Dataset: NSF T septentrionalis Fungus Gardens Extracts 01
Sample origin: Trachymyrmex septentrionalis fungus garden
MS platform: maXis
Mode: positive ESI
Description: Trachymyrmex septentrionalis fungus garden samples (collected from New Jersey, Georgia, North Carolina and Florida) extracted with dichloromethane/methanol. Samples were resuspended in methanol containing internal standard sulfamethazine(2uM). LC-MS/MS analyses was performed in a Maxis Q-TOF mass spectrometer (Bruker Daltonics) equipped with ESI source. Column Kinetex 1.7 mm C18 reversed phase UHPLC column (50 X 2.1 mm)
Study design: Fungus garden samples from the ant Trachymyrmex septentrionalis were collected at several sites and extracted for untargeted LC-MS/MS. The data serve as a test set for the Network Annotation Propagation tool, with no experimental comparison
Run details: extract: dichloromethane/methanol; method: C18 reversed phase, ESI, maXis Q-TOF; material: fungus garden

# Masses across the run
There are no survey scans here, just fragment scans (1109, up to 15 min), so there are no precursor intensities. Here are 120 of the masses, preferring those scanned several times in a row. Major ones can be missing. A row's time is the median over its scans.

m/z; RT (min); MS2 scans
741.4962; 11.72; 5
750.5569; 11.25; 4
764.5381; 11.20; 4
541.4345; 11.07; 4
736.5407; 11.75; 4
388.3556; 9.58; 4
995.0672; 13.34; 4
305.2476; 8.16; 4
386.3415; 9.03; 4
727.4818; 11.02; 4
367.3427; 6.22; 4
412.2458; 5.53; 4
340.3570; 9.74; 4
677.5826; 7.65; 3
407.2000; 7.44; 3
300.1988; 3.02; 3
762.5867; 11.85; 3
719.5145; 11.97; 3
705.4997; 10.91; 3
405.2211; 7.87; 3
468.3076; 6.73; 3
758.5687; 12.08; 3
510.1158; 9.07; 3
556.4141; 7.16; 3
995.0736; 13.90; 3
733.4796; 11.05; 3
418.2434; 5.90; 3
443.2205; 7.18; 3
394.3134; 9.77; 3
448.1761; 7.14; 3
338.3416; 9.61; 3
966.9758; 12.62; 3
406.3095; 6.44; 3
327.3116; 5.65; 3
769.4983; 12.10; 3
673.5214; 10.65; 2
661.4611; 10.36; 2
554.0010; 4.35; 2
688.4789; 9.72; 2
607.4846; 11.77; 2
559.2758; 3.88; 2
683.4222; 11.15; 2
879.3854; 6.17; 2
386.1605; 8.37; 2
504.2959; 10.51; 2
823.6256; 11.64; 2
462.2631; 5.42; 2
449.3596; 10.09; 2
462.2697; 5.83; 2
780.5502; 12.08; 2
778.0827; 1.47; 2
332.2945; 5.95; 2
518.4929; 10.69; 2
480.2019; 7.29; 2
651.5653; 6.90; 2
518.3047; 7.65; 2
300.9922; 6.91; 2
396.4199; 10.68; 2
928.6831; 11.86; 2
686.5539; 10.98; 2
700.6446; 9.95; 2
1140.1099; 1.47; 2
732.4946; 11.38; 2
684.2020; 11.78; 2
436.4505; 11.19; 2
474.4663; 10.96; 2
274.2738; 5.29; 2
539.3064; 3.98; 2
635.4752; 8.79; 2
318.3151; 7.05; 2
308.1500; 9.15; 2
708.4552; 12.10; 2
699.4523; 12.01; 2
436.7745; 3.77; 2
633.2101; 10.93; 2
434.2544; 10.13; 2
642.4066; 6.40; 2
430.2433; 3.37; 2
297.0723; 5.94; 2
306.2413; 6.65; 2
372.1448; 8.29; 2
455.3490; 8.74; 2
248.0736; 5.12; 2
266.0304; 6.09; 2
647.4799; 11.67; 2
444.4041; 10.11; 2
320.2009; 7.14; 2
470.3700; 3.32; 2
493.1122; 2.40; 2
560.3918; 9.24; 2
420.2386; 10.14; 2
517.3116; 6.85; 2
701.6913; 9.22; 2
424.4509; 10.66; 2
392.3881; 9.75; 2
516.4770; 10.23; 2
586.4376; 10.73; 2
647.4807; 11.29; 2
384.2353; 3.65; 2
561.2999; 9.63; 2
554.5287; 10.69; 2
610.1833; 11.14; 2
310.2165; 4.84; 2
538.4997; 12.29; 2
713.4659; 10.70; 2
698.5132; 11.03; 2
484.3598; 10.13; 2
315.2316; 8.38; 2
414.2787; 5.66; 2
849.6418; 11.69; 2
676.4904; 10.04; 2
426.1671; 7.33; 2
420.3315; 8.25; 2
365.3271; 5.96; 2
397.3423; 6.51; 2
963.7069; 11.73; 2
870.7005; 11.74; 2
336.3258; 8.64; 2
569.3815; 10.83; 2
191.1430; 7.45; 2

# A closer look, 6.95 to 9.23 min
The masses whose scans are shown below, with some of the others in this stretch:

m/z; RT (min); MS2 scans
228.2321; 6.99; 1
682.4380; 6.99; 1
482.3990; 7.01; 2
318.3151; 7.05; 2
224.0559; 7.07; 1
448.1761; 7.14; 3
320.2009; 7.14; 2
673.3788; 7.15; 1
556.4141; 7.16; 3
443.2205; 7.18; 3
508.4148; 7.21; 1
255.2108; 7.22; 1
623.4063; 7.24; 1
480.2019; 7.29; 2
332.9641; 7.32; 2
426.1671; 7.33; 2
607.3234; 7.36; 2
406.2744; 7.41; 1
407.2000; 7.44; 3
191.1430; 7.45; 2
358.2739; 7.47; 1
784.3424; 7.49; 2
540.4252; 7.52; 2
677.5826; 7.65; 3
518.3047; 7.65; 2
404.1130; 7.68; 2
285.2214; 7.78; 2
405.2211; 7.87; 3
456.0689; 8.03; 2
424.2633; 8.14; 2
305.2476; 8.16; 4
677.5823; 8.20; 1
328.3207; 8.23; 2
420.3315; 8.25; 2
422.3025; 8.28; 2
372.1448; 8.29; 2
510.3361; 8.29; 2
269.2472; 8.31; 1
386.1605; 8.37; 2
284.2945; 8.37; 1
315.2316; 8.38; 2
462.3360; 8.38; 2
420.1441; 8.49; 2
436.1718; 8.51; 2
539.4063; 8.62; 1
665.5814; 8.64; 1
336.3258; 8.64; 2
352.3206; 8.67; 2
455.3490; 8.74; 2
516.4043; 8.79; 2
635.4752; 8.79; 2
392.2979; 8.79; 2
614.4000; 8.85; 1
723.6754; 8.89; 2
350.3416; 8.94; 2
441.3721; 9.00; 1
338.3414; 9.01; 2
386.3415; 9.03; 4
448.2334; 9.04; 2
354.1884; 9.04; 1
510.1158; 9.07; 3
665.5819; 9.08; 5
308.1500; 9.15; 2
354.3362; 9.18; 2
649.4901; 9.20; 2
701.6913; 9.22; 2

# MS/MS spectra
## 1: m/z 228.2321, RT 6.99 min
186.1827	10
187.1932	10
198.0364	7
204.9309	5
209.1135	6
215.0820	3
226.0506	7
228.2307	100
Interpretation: Best ion formula, uncertain: C14H30NO+.

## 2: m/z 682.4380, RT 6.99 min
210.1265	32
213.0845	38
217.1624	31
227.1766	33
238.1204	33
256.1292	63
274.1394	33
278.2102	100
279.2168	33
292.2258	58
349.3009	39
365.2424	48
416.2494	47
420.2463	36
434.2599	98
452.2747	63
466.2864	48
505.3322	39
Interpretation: Best ion formula, uncertain: C34H60N5O9+. Confidence 0.57.
Candidates for C34H59N5O9 [M+H]+, with the chance of each: Stephensiolide H, CCCCCCCC=CCCCC(=O)NC1C(=O)NC(CO)C(=O)NC(CO)C(=O)NC(C(C)C)C(=O)NC(C(C)CC)C(=O)OC1C, p=0.29; other, p=0.71

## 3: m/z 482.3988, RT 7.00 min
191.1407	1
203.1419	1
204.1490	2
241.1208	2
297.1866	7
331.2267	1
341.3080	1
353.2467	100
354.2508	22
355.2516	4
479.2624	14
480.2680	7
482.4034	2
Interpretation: Best ion formula, uncertain: C32H52NO2+. Another ion of the same compound would help confirm this. Confidence 0.59.

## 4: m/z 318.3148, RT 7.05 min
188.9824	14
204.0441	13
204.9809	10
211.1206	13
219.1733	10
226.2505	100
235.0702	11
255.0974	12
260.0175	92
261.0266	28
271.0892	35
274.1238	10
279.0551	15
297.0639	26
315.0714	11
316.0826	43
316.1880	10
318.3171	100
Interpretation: Best ion formula, uncertain: C22H40N+. Some main peaks are unassigned, so the spectrum may be mixed.

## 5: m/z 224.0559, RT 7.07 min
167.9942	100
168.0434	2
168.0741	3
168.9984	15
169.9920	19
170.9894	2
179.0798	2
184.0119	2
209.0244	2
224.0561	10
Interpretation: Likely formula C11H13NS2 ([M+H]+, ion C11H14NS2+). A better scan would help confirm this. Confidence 0.89.
Candidates for C11H13NS2 [M+H]+, with the chance of each: 2-tert-butylsulfanyl-1,3-benzothiazole, CC(C)(C)Sc1nc2ccccc2s1, p=0.17; Butylcaptax, CCCCSc1nc2ccccc2s1, p=0.05; 2-butan-2-ylsulfanyl-1,3-benzothiazole, CCC(C)Sc1nc2ccccc2s1, p=0.03; other, p=0.75

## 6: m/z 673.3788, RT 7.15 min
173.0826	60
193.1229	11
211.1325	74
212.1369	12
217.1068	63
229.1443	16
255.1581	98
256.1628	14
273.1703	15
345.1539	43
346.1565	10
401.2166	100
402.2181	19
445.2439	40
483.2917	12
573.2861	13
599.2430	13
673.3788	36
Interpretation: Best ion formula, uncertain: C34H57O13+. Another ion of the same compound would help confirm this. Confidence 0.55.

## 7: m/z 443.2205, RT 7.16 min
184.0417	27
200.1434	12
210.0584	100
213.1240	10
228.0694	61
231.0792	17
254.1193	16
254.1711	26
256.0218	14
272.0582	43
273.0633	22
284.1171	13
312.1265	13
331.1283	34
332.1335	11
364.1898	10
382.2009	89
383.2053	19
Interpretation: Best ion formula, uncertain: C21H35N2O6S+. Confidence 0.57.
Candidates for C21H34N2O6S [M+H]+, with the chance of each: CC(C)CC(=O)OC(CC(C(C)C)N(C)C(=O)OC(C)(C)C)c1nc(C(=O)O)cs1, p=0.29; other, p=0.71

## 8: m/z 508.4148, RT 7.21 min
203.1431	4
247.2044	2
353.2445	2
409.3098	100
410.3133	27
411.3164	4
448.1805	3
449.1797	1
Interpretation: Best ion formula, uncertain: C34H54NO2+. Confidence 0.60.

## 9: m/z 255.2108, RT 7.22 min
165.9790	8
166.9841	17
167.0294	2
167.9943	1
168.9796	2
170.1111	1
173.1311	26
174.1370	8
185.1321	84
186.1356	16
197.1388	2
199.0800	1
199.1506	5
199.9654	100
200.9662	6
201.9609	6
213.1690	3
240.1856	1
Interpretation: Best ion formula, uncertain: C19H27+. May be an in-source fragment. Some main peaks are unassigned, so the spectrum may be mixed.

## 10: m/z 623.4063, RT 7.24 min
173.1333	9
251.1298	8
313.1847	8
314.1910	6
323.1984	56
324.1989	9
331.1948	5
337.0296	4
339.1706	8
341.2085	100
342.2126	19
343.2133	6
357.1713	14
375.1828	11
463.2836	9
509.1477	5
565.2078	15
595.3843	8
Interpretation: Ion formula C40H56NaO4+; adduct and structure open. A better scan would help confirm this. Confidence 0.93.

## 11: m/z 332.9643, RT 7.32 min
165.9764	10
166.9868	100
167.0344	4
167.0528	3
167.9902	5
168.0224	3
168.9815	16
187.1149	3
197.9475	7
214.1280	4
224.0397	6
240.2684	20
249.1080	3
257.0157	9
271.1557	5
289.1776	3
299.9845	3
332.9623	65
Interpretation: Reads as inorganic or metal-containing ion. Confidence 0.80.

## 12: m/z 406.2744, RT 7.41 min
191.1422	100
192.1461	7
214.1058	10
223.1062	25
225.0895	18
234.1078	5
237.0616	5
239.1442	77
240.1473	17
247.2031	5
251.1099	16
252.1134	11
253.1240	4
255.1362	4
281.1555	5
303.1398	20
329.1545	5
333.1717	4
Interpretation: Best ion formula, uncertain: C27H36NO2+. A better scan would help confirm this.

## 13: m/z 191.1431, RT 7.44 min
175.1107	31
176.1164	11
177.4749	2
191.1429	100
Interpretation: Likely formula C13H18O ([M+H]+, ion C13H19O+). Confidence 0.75.

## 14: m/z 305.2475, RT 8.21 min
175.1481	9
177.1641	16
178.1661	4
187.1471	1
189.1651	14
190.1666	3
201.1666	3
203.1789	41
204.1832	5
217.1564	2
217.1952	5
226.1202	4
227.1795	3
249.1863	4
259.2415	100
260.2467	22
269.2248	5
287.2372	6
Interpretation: Likely formula C20H32O2 ([M+H]+, ion C20H33O2+). Confidence 0.98.
Candidates for C20H32O2 [M+H]+, with the chance of each: 8(14)-Abietenic acid, CC(C)C1C=C2CCC3C(C)(C(=O)O)CCCC3(C)C2CC1, p=0.31; Dihydroisopimaric acid, CCC1(C)CCC2C(=CCC3C(C)(C(=O)O)CCCC23C)C1, p=0.09; C=CC(C)CCC1(C)C(C)CCC2C3(C)CCCC21OC3=O, p=0.03; other, p=0.57

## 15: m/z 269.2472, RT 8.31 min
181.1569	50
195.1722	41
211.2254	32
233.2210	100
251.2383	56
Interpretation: Likely formula C17H32O2 ([M+H]+, ion C17H33O2+). Some main peaks are unassigned, so the spectrum may be mixed.

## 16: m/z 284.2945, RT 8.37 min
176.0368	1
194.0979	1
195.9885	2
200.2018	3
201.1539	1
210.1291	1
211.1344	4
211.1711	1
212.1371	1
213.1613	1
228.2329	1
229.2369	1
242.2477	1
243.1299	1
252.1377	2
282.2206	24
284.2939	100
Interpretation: Best ion formula, uncertain: C18H38NO+.

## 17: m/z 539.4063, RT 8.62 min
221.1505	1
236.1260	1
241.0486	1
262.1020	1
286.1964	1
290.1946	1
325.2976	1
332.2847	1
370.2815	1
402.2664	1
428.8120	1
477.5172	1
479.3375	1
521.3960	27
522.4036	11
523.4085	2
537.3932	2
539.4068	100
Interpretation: Best ion formula, uncertain: C33H56NaO4+. Confidence 0.50.

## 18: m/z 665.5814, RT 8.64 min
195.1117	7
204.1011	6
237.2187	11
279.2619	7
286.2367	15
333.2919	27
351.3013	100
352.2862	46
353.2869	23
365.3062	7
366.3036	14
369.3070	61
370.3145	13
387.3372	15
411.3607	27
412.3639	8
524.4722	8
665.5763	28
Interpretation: Ion formula C40H77N2O5+; adduct and structure open. A better scan would help confirm this.

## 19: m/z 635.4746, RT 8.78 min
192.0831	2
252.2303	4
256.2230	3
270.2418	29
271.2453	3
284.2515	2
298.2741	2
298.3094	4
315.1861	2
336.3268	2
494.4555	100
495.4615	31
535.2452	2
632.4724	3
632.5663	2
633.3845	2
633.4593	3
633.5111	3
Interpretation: A weak lead: PE-Cer 31:1;O3, C33H67N2O7P, [M+H]+. Confidence 0.68.

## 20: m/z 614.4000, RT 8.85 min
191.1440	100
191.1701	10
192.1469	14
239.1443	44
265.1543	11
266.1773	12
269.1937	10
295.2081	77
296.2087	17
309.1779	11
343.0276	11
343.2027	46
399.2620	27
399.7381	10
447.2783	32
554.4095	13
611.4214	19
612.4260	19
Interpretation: Best ion formula, uncertain: C43H52NO2+. A better scan would help confirm this.

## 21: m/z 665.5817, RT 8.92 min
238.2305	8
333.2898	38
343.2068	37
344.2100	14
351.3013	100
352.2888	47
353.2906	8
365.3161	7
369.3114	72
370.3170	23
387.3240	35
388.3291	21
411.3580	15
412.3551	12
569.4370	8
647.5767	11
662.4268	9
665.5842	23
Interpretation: Likely formula C40H76N2O5 ([M+H]+, ion C40H77N2O5+). Confidence 0.93. Class: Carboxylic acids and derivatives.
Candidates for C40H76N2O5 [M+H]+, with the chance of each: CCCCCCCCCCCCCC(CC(=O)NC(CCCN)C(=O)O)OC(=O)CCCCCCCCCC1CC1CCCCCC, p=0.21; CCCCCCCCCC=CCCCCCCCC(=O)OC(CCCCCCCC)CCCCCCC(=O)NC(CCCN)C(=O)O, p=0.18; other, p=0.61

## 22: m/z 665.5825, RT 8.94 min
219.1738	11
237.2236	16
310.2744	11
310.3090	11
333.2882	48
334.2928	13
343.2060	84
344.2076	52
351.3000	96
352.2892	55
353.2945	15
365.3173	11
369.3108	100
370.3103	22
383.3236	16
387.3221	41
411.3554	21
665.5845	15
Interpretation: Likely formula C40H76N2O5 ([M+H]+, ion C40H77N2O5+). Confidence 0.92.
Candidates for C40H76N2O5 [M+H]+, with the chance of each: CCCCCCCCCCCCCC(CC(=O)NC(CCCN)C(=O)O)OC(=O)CCCCCCCCCC1CC1CCCCCC, p=0.21; CCCCCCCCCC=CCCCCCCCC(=O)OC(CCCCCCCC)CCCCCCC(=O)NC(CCCN)C(=O)O, p=0.18; other, p=0.61

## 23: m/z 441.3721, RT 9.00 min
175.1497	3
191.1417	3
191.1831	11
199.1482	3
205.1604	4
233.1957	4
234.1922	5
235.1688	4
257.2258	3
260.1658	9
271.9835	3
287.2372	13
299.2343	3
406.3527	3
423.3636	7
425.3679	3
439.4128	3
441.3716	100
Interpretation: Ion formula C30H49O2+; adduct and structure open.

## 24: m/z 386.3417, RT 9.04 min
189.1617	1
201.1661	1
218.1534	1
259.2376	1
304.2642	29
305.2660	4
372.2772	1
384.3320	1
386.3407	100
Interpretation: Likely formula C26H43NO ([M+H]+, ion C26H44NO+). Confidence 0.95.
Candidates for C26H43NO [M+H]+, with the chance of each: CC1CCC2C(CCC3C2CCC2(C)C(C(=O)NC4CCCCC4)CCC32)C1, p=0.05; CCC1(C)CC=C2C(CCC3C(C)(C(=O)NC4CCCCC4)CCCC23C)C1 (in silico), p=0.05; C=C1CCC2C(CC)(CCC3C(C)(C(=O)NC4CCCCC4)CCCC23C)C1, p=0.03; other, p=0.87

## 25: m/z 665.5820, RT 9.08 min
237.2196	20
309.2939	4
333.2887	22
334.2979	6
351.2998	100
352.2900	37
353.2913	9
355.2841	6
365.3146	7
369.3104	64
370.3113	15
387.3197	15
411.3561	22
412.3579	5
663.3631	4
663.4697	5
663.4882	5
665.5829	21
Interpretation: Likely formula C40H76N2O5 ([M+H]+, ion C40H77N2O5+). Confidence 0.96.
Candidates for C40H76N2O5 [M+H]+, with the chance of each: CCCCCCCCCCCCCC(CC(=O)NC(CCCN)C(=O)O)OC(=O)CCCCCCCCCC1CC1CCCCCC, p=0.21; CCCCCCCCCC=CCCCCCCCC(=O)OC(CCCCCCCC)CCCCCCC(=O)NC(CCCN)C(=O)O, p=0.18; other, p=0.61

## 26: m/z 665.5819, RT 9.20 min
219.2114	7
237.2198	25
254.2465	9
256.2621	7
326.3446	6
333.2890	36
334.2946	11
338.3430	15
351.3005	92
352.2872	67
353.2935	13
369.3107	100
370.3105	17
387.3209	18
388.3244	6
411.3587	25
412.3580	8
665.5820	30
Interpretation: Likely formula C40H76N2O5 ([M+H]+, ion C40H77N2O5+). Confidence 0.96.
Candidates for C40H76N2O5 [M+H]+, with the chance of each: CCCCCCCCCCCCCC(CC(=O)NC(CCCN)C(=O)O)OC(=O)CCCCCCCCCC1CC1CCCCCC, p=0.21; CCCCCCCCCC=CCCCCCCCC(=O)OC(CCCCCCCC)CCCCCCC(=O)NC(CCCN)C(=O)O, p=0.18; other, p=0.61

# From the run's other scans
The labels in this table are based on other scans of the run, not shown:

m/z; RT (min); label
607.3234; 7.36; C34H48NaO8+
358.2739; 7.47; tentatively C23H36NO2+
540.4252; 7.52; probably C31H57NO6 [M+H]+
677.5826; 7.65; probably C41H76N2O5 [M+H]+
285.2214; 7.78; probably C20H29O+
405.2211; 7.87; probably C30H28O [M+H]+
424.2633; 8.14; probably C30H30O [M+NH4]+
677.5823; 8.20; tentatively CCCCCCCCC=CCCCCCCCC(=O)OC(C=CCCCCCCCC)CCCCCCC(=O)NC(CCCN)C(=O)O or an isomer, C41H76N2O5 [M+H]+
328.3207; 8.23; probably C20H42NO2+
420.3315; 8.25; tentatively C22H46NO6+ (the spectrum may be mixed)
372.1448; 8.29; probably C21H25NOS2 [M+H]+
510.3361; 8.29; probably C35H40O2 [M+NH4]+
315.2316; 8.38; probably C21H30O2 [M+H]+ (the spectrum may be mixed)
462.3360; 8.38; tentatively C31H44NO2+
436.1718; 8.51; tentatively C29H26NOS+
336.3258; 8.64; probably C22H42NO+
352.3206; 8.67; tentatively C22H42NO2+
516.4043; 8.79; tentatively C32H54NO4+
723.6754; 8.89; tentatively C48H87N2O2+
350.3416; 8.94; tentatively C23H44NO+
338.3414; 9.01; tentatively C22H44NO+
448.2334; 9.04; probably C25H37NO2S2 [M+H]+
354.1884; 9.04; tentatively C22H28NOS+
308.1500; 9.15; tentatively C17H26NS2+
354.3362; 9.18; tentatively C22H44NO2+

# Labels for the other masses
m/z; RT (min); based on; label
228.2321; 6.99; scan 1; tentatively C14H30NO+
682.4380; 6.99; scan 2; tentatively C34H60N5O9+
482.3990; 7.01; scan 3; tentatively C32H52NO2+
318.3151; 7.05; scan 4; tentatively C22H40N+ (the spectrum may be mixed)
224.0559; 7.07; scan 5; probably C11H13NS2 [M+H]+
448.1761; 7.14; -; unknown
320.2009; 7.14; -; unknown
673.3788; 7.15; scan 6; tentatively C34H57O13+
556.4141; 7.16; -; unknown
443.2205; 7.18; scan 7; tentatively C21H35N2O6S+
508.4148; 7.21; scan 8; tentatively C34H54NO2+
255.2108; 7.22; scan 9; tentatively C19H27+ (the spectrum may be mixed)
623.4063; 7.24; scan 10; probably C40H56NaO4+
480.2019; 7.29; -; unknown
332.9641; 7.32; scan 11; probably an inorganic or metal-containing ion
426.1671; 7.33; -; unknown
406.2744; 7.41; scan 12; tentatively C27H36NO2+
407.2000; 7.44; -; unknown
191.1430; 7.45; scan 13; probably C13H18O [M+H]+
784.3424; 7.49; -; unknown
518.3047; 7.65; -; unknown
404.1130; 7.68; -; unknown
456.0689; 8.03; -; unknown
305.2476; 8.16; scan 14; probably C20H32O2 [M+H]+
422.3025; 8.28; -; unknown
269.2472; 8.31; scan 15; probably C17H32O2 [M+H]+ (the spectrum may be mixed)
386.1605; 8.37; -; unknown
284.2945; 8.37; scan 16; tentatively C18H38NO+
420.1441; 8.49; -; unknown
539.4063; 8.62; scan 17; tentatively C33H56NaO4+
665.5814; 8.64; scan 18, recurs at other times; probably C40H77N2O5+ (perhaps background, or a peak's tail)
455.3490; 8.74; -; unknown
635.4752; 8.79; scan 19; tentatively PE-Cer 31:1;O3, C33H67N2O7P [M+H]+
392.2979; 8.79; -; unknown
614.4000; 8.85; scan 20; tentatively C43H52NO2+
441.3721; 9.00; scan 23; probably C30H49O2+
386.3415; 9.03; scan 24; probably C26H43NO [M+H]+
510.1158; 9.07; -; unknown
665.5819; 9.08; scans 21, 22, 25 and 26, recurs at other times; probably C40H76N2O5 [M+H]+ (perhaps background, or a peak's tail)
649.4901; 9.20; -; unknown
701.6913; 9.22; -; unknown